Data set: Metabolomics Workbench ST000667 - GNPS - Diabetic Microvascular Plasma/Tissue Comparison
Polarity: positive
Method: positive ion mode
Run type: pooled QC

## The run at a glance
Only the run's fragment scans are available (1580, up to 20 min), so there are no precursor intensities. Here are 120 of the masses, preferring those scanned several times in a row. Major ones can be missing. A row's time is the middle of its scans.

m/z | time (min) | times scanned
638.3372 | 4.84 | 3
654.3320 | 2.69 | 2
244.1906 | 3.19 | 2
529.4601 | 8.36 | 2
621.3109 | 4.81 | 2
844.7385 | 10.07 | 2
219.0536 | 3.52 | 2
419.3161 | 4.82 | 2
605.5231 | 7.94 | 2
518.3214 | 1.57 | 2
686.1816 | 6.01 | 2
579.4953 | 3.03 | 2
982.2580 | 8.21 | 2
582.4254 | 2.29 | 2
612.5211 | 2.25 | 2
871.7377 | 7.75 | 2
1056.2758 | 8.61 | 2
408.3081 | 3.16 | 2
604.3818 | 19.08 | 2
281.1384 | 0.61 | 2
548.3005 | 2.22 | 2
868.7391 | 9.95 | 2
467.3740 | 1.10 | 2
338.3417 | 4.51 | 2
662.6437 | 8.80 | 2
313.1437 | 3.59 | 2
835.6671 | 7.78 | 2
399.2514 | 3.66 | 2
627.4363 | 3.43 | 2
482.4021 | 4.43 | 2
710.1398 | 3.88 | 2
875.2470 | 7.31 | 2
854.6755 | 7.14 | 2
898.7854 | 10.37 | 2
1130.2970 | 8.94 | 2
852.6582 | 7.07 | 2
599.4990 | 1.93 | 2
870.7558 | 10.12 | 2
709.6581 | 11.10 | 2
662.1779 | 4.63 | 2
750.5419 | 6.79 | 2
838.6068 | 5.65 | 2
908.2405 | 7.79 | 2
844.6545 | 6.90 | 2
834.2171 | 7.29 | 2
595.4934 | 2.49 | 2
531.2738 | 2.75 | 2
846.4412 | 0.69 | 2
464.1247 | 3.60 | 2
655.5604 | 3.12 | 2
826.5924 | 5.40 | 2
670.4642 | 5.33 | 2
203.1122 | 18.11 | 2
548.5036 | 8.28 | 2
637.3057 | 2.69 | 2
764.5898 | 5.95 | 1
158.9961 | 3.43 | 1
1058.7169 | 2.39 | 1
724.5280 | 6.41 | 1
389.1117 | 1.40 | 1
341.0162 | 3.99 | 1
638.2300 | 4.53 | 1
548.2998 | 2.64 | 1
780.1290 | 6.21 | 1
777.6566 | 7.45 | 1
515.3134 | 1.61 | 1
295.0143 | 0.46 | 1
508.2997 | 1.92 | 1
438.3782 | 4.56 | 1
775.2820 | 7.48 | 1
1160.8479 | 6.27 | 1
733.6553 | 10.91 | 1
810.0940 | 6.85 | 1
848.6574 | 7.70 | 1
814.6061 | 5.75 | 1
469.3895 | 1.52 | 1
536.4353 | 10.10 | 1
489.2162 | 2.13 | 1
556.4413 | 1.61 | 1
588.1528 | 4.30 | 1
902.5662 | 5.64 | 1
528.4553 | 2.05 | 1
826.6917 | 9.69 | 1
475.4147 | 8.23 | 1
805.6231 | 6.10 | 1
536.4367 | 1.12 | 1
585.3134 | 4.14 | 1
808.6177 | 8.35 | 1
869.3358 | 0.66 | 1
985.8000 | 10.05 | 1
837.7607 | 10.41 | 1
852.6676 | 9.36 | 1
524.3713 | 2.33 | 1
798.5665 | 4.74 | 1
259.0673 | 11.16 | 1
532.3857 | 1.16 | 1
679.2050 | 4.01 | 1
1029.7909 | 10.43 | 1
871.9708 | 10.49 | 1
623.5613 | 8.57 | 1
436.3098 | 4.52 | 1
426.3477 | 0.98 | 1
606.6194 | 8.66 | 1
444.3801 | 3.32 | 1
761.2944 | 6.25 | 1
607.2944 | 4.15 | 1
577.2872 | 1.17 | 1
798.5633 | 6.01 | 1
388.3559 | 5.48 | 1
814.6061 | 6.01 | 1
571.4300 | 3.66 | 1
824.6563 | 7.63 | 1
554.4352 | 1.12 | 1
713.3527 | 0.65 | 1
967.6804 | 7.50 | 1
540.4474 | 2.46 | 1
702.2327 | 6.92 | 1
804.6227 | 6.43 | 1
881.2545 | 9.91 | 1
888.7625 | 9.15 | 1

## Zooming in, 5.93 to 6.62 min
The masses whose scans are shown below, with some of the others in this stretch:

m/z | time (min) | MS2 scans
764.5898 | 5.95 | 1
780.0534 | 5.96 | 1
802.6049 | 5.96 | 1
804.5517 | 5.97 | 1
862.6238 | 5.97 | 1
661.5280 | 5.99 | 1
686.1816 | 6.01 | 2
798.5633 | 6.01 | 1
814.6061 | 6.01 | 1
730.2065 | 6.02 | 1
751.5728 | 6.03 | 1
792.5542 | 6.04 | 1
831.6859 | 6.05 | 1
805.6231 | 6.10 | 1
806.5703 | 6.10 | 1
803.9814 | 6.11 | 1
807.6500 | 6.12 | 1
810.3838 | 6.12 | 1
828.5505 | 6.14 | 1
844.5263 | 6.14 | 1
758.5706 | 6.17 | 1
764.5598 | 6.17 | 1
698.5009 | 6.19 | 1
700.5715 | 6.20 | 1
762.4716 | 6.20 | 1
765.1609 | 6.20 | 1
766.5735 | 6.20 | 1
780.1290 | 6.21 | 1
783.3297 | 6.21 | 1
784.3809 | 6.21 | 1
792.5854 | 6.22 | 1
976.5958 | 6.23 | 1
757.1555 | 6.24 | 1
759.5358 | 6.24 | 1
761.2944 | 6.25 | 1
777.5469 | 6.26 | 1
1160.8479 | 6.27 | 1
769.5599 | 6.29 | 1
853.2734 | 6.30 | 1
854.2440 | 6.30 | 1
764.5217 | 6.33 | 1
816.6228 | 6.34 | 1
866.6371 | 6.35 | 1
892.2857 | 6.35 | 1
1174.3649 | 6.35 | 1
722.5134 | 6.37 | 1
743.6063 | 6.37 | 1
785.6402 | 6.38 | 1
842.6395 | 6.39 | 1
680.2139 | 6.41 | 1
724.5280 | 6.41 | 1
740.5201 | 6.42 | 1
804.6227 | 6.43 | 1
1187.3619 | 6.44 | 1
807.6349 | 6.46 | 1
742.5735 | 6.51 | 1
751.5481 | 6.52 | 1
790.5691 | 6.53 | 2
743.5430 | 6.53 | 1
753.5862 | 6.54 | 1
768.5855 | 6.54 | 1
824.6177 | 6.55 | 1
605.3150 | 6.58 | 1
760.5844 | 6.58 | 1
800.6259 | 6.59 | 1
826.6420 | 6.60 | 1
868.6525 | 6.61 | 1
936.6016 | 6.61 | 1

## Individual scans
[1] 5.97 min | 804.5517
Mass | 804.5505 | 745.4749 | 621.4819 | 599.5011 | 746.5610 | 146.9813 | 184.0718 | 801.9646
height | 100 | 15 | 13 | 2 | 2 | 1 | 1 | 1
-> C44H80NNaO8P+; most likely C44H80NO8P as [M+Na]+. No structure assigned. Estimated probability 0.74. Likely class: Glycerophospholipids.
Fragment ions:
  m/z 804.5505 precursor
  m/z 745.4749 C41H71NaO8P+ loss of C3H9N
  m/z 146.9813 C2H5NaO4P+

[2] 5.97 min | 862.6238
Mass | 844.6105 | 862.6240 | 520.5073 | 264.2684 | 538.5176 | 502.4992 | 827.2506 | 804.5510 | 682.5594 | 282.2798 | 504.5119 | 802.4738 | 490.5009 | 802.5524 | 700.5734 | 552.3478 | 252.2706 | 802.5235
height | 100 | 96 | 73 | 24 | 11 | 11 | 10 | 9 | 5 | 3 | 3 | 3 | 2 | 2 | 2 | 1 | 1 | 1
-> A weak lead: Hex2Cer 34:1;O2, C46H87NO13, [M+H]+. Estimated probability 0.67.
Fragment ions:
  m/z 862.6240 precursor
  m/z 844.6105 C46H86NO12+ loss of H2O
  m/z 804.5510 C42H78NO13+ loss of C4H10
  m/z 682.5594 C40H76NO7+
  m/z 538.5176 C34H68NO3+
  m/z 520.5073 C34H66NO2+
  m/z 502.4992 C34H64NO+
  m/z 264.2684 C18H34N+

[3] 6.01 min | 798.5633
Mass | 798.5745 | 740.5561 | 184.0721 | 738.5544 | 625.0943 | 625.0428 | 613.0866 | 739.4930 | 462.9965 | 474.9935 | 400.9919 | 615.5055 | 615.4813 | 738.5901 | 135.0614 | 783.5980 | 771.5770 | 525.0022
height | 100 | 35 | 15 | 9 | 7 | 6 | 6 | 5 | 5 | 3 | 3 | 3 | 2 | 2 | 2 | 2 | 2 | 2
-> Ion formula probably C44H81NO9P+. Estimated probability 0.66. Likely class: Glycerophospholipids.
Fragment ions:
  m/z 798.5745 precursor
  m/z 740.5561 C42H79NO7P+ loss of C2H2O2
  m/z 739.4930 C41H72O9P+ loss of C3H9N

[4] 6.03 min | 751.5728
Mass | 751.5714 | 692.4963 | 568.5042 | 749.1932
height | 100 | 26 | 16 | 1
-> C41H81N2NaO6P+; most likely C41H81N2O6P as [M+Na]+. No structure assigned. Estimated probability 0.84. Likely class: Sphingolipids.
Fragment ions:
  m/z 751.5714 precursor
  m/z 692.4963 C38H72NNaO6P+ loss of C3H9N

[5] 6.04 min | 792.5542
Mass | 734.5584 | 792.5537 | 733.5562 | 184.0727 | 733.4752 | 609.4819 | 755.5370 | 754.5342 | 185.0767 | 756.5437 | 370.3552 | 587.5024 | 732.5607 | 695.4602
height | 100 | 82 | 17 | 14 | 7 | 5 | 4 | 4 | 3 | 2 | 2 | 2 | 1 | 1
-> Ion formula probably C45H79NO8P+.

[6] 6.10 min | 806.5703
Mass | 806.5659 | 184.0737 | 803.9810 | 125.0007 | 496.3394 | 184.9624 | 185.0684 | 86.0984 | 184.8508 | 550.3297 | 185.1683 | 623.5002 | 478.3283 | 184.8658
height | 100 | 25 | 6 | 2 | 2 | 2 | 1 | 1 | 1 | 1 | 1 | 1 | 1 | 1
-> Level 3: PC 38:6 | C46H80NO8P | [M+H]+.
Fragment ions:
  m/z 806.5659 precursor
  m/z 184.0737 C5H15NO4P+
  m/z 125.0007 C2H6O4P+

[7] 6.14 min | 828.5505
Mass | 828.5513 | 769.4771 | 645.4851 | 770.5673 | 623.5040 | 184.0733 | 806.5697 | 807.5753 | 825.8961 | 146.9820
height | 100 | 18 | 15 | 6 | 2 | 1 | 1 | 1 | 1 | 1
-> Appears at about the same time as scan 6, and the two masses fit one molecule, C46H80NO8P, as [M+H]+ there and [M+Na]+ here. So this ion is probably C46H80NNaO8P+.
Fragment ions:
  m/z 828.5513 precursor
  m/z 769.4771 C43H71NaO8P+ loss of C3H9N

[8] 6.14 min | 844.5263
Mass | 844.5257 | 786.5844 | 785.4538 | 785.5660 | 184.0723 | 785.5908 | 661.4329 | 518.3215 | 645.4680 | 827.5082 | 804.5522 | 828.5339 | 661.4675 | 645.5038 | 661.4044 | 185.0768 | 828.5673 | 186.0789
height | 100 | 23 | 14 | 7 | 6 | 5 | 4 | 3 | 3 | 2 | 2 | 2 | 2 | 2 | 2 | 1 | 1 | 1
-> Comes out with scan 6, and the two masses fit one molecule, C46H80NO8P, as [M+H]+ there and [M+K]+ here. That would make the ion C46H80KNO8P+.

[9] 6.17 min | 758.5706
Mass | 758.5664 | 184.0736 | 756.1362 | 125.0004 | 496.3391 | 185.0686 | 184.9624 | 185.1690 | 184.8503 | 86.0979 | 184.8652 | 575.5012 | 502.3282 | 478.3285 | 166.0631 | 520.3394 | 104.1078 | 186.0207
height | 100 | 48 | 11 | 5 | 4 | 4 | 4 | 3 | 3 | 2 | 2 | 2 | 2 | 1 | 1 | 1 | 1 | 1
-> Fragments are those of a phosphatidylcholine. Mass fits PC 34:2, C42H80NO8P, as [M+H]+.
Fragment ions:
  m/z 758.5664 precursor
  m/z 496.3391 C24H51NO7P+
  m/z 184.0736 C5H15NO4P+
  m/z 125.0004 C2H6O4P+

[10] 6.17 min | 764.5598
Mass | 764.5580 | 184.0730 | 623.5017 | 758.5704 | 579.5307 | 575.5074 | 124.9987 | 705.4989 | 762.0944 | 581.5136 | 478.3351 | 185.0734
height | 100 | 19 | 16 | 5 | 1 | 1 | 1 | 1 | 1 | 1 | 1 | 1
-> Level 3: PC O-36:6 | C44H78NO7P | [M+H]+.
Fragment ions:
  m/z 764.5580 precursor
  m/z 184.0730 C5H15NO4P+

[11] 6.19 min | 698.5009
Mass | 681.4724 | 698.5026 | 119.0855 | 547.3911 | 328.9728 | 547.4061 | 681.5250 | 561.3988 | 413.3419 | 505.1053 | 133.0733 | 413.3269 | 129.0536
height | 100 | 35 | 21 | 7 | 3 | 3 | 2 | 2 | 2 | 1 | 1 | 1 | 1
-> Ion formula probably C42H68NO7+. Estimated probability 0.58.
Fragment ions:
  m/z 698.5026 precursor
  m/z 681.4724 C42H65O7+ loss of NH3
  m/z 119.0855 C9H11+
Ranked candidates for C42H64O7 [M+NH4]+:
  CCCCCCCCCCCCCCCCCC(=O)OCC(O)C1OC(c2ccc(C)c(C)c2)OC2COC(c3ccc(C)c(C)c3)OC21, p=14%
  none of these, p=86%

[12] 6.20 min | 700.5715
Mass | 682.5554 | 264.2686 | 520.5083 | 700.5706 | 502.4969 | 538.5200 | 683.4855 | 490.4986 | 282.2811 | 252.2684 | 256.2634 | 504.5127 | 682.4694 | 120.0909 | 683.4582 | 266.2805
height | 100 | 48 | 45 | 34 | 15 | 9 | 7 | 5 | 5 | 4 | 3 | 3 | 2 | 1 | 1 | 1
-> Level 3: HexCer 18:1;O2/16:0 | C40H77NO8 | [M+H]+.
Fragment ions:
  m/z 700.5706 precursor
  m/z 538.5200 C34H68NO3+
  m/z 520.5083 C34H66NO2+
  m/z 502.4969 C34H64NO+
  m/z 490.4986 C33H64NO+
  m/z 282.2811 C18H36NO+
  m/z 264.2686 C18H34N+

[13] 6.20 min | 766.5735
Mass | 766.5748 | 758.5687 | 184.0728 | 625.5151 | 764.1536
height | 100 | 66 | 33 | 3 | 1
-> Ion formula probably C44H81NO7P+.

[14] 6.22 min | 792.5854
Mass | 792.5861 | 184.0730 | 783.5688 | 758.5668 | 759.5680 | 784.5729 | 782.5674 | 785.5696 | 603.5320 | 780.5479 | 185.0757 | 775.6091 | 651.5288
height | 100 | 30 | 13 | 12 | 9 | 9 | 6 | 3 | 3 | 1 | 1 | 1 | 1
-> [M+H]+ of PC O-38:6, C46H82NO7P (rule-based lipid annotation).
Fragment ions:
  m/z 792.5861 precursor
  m/z 603.5320 C39H71O4+
  m/z 184.0730 C5H15NO4P+

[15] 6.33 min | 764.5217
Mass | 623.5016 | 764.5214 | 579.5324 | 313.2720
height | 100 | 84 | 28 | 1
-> The ion is C43H75NO8P+.

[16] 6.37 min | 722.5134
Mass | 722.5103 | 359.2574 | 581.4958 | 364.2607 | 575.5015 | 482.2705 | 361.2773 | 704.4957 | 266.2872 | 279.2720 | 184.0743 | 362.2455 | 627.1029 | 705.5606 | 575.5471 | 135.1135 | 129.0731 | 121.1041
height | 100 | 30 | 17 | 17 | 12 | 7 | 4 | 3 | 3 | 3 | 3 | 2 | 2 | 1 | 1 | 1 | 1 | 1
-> The ion is C41H73NO7P+. Estimated probability 1.00. Likely class: Glycerophospholipids.
Fragment ions:
  m/z 722.5103 precursor
  m/z 581.4958 C39H65O3+
  m/z 575.5015 C37H67O4+
  m/z 364.2607 C18H39NO4P+
  m/z 362.2455 C18H37NO4P+
  m/z 361.2773 C26H35N+•
  m/z 359.2574 C23H35O3+
  m/z 184.0743 C5H15NO4P+

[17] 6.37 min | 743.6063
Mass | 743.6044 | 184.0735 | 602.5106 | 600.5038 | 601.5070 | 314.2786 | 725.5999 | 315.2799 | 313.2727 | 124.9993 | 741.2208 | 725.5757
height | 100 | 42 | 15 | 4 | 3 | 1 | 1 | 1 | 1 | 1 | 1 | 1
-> sphingomyelin; SM 37:2;O2; C42H83N2O6P; [M+H]+.
Fragment ions:
  m/z 743.6044 precursor
  m/z 601.5070 C34H70N2O4P+
  m/z 184.0735 C5H15NO4P+

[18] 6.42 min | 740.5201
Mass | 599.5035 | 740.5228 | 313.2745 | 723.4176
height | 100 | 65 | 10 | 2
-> Ion formula probably C41H75NO8P+. Estimated probability 0.90. Likely class: Glycerophospholipids.
Fragment ions:
  m/z 740.5228 precursor
  m/z 599.5035 C39H67O4+
  m/z 313.2745 C19H37O3+

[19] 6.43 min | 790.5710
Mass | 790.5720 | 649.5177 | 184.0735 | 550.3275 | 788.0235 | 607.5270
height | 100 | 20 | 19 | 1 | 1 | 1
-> Level 3: PC O-38:7 | C46H80NO7P | [M+H]+.
Fragment ions:
  m/z 790.5720 precursor
  m/z 184.0735 C5H15NO4P+

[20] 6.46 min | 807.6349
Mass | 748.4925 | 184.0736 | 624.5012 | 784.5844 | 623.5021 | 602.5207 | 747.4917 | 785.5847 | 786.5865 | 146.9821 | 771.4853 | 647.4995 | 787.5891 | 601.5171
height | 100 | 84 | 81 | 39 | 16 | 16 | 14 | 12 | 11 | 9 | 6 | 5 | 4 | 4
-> Ion formula probably C47H88N2O6P+. A better scan would help confirm this.

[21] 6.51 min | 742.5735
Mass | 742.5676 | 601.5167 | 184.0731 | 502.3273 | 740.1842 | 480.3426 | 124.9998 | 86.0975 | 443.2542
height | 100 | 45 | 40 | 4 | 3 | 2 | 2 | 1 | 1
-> ether phosphatidylcholine; PC O-34:3; C42H80NO7P; [M+H]+. Only the total of carbons and double bonds is known.
Fragment ions:
  m/z 742.5676 precursor
  m/z 601.5167 C39H69O4+
  m/z 502.3273 C26H49NO6P+
  m/z 480.3426 C24H51NO6P+
  m/z 184.0731 C5H15NO4P+
  m/z 124.9998 C2H6O4P+

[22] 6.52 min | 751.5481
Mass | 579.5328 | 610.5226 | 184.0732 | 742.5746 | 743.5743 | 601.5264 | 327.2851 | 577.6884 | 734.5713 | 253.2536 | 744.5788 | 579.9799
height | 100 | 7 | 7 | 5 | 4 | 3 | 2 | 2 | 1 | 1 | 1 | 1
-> The ion is C40H80O10P+. Estimated probability 0.96. Likely class: Glycerophospholipids. A better scan would help confirm this.
Fragment ions:
  m/z 579.5328 C37H71O4+

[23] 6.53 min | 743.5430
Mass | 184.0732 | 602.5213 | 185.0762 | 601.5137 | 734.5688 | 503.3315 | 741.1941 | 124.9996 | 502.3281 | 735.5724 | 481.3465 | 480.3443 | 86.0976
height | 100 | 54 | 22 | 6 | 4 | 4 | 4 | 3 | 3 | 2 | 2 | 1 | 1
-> Ion formula probably C41H77NO8P+. The selected precursor is its M+1 isotope peak. Estimated probability 0.62.

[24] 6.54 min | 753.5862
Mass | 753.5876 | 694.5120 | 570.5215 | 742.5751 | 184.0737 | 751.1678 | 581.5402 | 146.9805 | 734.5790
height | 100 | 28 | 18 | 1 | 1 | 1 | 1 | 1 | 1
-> Lipid SM 36:1;O2 (C41H83N2O6P, [M+Na]+); chains and positions are not fixed. Estimated probability 0.95.
Fragment ions:
  m/z 753.5876 precursor
  m/z 694.5120 C38H74NNaO6P+ loss of C3H9N

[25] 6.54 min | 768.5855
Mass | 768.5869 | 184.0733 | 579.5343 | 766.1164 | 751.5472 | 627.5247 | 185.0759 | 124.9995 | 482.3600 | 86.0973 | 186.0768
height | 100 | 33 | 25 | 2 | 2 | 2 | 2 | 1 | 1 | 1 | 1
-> Lipid: PC O-36:4 (C44H82NO7P, [M+H]+). Sum composition; the individual chains are not resolved.
Fragment ions:
  m/z 768.5869 precursor
  m/z 579.5343 C37H71O4+
  m/z 184.0733 C5H15NO4P+
  m/z 124.9995 C2H6O4P+

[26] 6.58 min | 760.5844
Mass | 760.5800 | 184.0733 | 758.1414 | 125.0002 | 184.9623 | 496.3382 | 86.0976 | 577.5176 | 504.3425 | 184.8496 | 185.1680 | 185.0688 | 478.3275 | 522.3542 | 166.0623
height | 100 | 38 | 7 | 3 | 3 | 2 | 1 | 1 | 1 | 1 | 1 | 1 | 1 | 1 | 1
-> Level 3: PC 34:1 | C42H82NO8P | [M+H]+.
Fragment ions:
  m/z 760.5800 precursor
  m/z 496.3382 C24H51NO7P+
  m/z 184.0733 C5H15NO4P+
  m/z 125.0002 C2H6O4P+

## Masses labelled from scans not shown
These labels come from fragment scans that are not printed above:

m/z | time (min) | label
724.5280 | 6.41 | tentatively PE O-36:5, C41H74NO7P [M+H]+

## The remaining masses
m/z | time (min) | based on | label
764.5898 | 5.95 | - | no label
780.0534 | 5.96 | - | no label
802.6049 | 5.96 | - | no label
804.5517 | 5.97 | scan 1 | probably C44H80NO8P [M+Na]+
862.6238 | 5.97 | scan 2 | tentatively Hex2Cer 34:1;O2, C46H87NO13 [M+H]+
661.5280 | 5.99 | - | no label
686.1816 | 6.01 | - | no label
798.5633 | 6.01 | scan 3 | tentatively C44H81NO9P+
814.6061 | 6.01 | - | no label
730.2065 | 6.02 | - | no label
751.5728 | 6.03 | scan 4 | probably C41H81N2O6P [M+Na]+
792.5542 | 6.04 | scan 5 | tentatively C45H79NO8P+
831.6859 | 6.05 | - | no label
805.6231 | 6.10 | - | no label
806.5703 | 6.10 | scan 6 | PC 38:6, C46H80NO8P [M+H]+
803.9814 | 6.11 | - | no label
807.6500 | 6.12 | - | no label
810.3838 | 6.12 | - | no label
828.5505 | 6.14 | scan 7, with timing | probably [M+Na]+ of the molecule that gives 806.5703 (PC 38:6)
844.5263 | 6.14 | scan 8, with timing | probably [M+K]+ of the molecule that gives 806.5703 (PC 38:6)
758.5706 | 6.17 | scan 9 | PC 34:2, C42H80NO8P [M+H]+
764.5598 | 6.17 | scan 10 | PC O-36:6, C44H78NO7P [M+H]+
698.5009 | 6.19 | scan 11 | tentatively C42H68NO7+
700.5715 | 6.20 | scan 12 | HexCer 18:1;O2/16:0, C40H77NO8 [M+H]+
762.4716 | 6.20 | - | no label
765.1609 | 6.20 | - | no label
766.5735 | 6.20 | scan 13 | tentatively C44H81NO7P+
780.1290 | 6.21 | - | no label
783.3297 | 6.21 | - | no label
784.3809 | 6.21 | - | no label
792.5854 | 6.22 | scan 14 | PC O-38:6, C46H82NO7P [M+H]+
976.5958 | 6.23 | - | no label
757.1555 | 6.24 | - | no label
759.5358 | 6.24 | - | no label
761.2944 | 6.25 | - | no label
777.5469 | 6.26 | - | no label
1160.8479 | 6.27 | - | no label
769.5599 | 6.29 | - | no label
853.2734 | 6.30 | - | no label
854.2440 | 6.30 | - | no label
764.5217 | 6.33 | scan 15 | probably C43H75NO8P+
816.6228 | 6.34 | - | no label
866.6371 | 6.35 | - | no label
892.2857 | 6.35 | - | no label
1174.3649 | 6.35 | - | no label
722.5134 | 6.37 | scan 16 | C41H73NO7P+
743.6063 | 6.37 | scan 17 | SM 37:2;O2, C42H83N2O6P [M+H]+
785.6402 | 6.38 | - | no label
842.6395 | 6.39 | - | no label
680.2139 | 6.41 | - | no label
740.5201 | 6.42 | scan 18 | tentatively C41H75NO8P+
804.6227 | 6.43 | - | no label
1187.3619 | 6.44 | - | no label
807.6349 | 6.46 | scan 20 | tentatively C47H88N2O6P+
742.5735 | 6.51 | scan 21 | PC O-34:3, C42H80NO7P [M+H]+
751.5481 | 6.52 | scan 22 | probably C40H80O10P+
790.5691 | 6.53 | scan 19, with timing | PC O-38:7, C46H80NO7P [M+H]+, though it may just be [M+Na]+ of the molecule that gives 768.5855 (PC O-36:4)
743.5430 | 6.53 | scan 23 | perhaps an isotope peak of C41H77NO8P+
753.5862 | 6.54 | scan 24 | SM 36:1;O2, C41H83N2O6P [M+Na]+
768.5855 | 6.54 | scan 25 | PC O-36:4, C44H82NO7P [M+H]+
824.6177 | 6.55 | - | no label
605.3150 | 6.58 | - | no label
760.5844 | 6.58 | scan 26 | PC 34:1, C42H82NO8P [M+H]+
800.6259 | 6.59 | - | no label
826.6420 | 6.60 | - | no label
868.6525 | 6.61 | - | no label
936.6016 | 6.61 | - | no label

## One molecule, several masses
- At 6.10 min, 3 masses probably come from one molecule, PC 38:6 (C46H80NO8P): 806.5703 [M+H]+, 828.5505 [M+Na]+ and 844.5263 [M+K]+.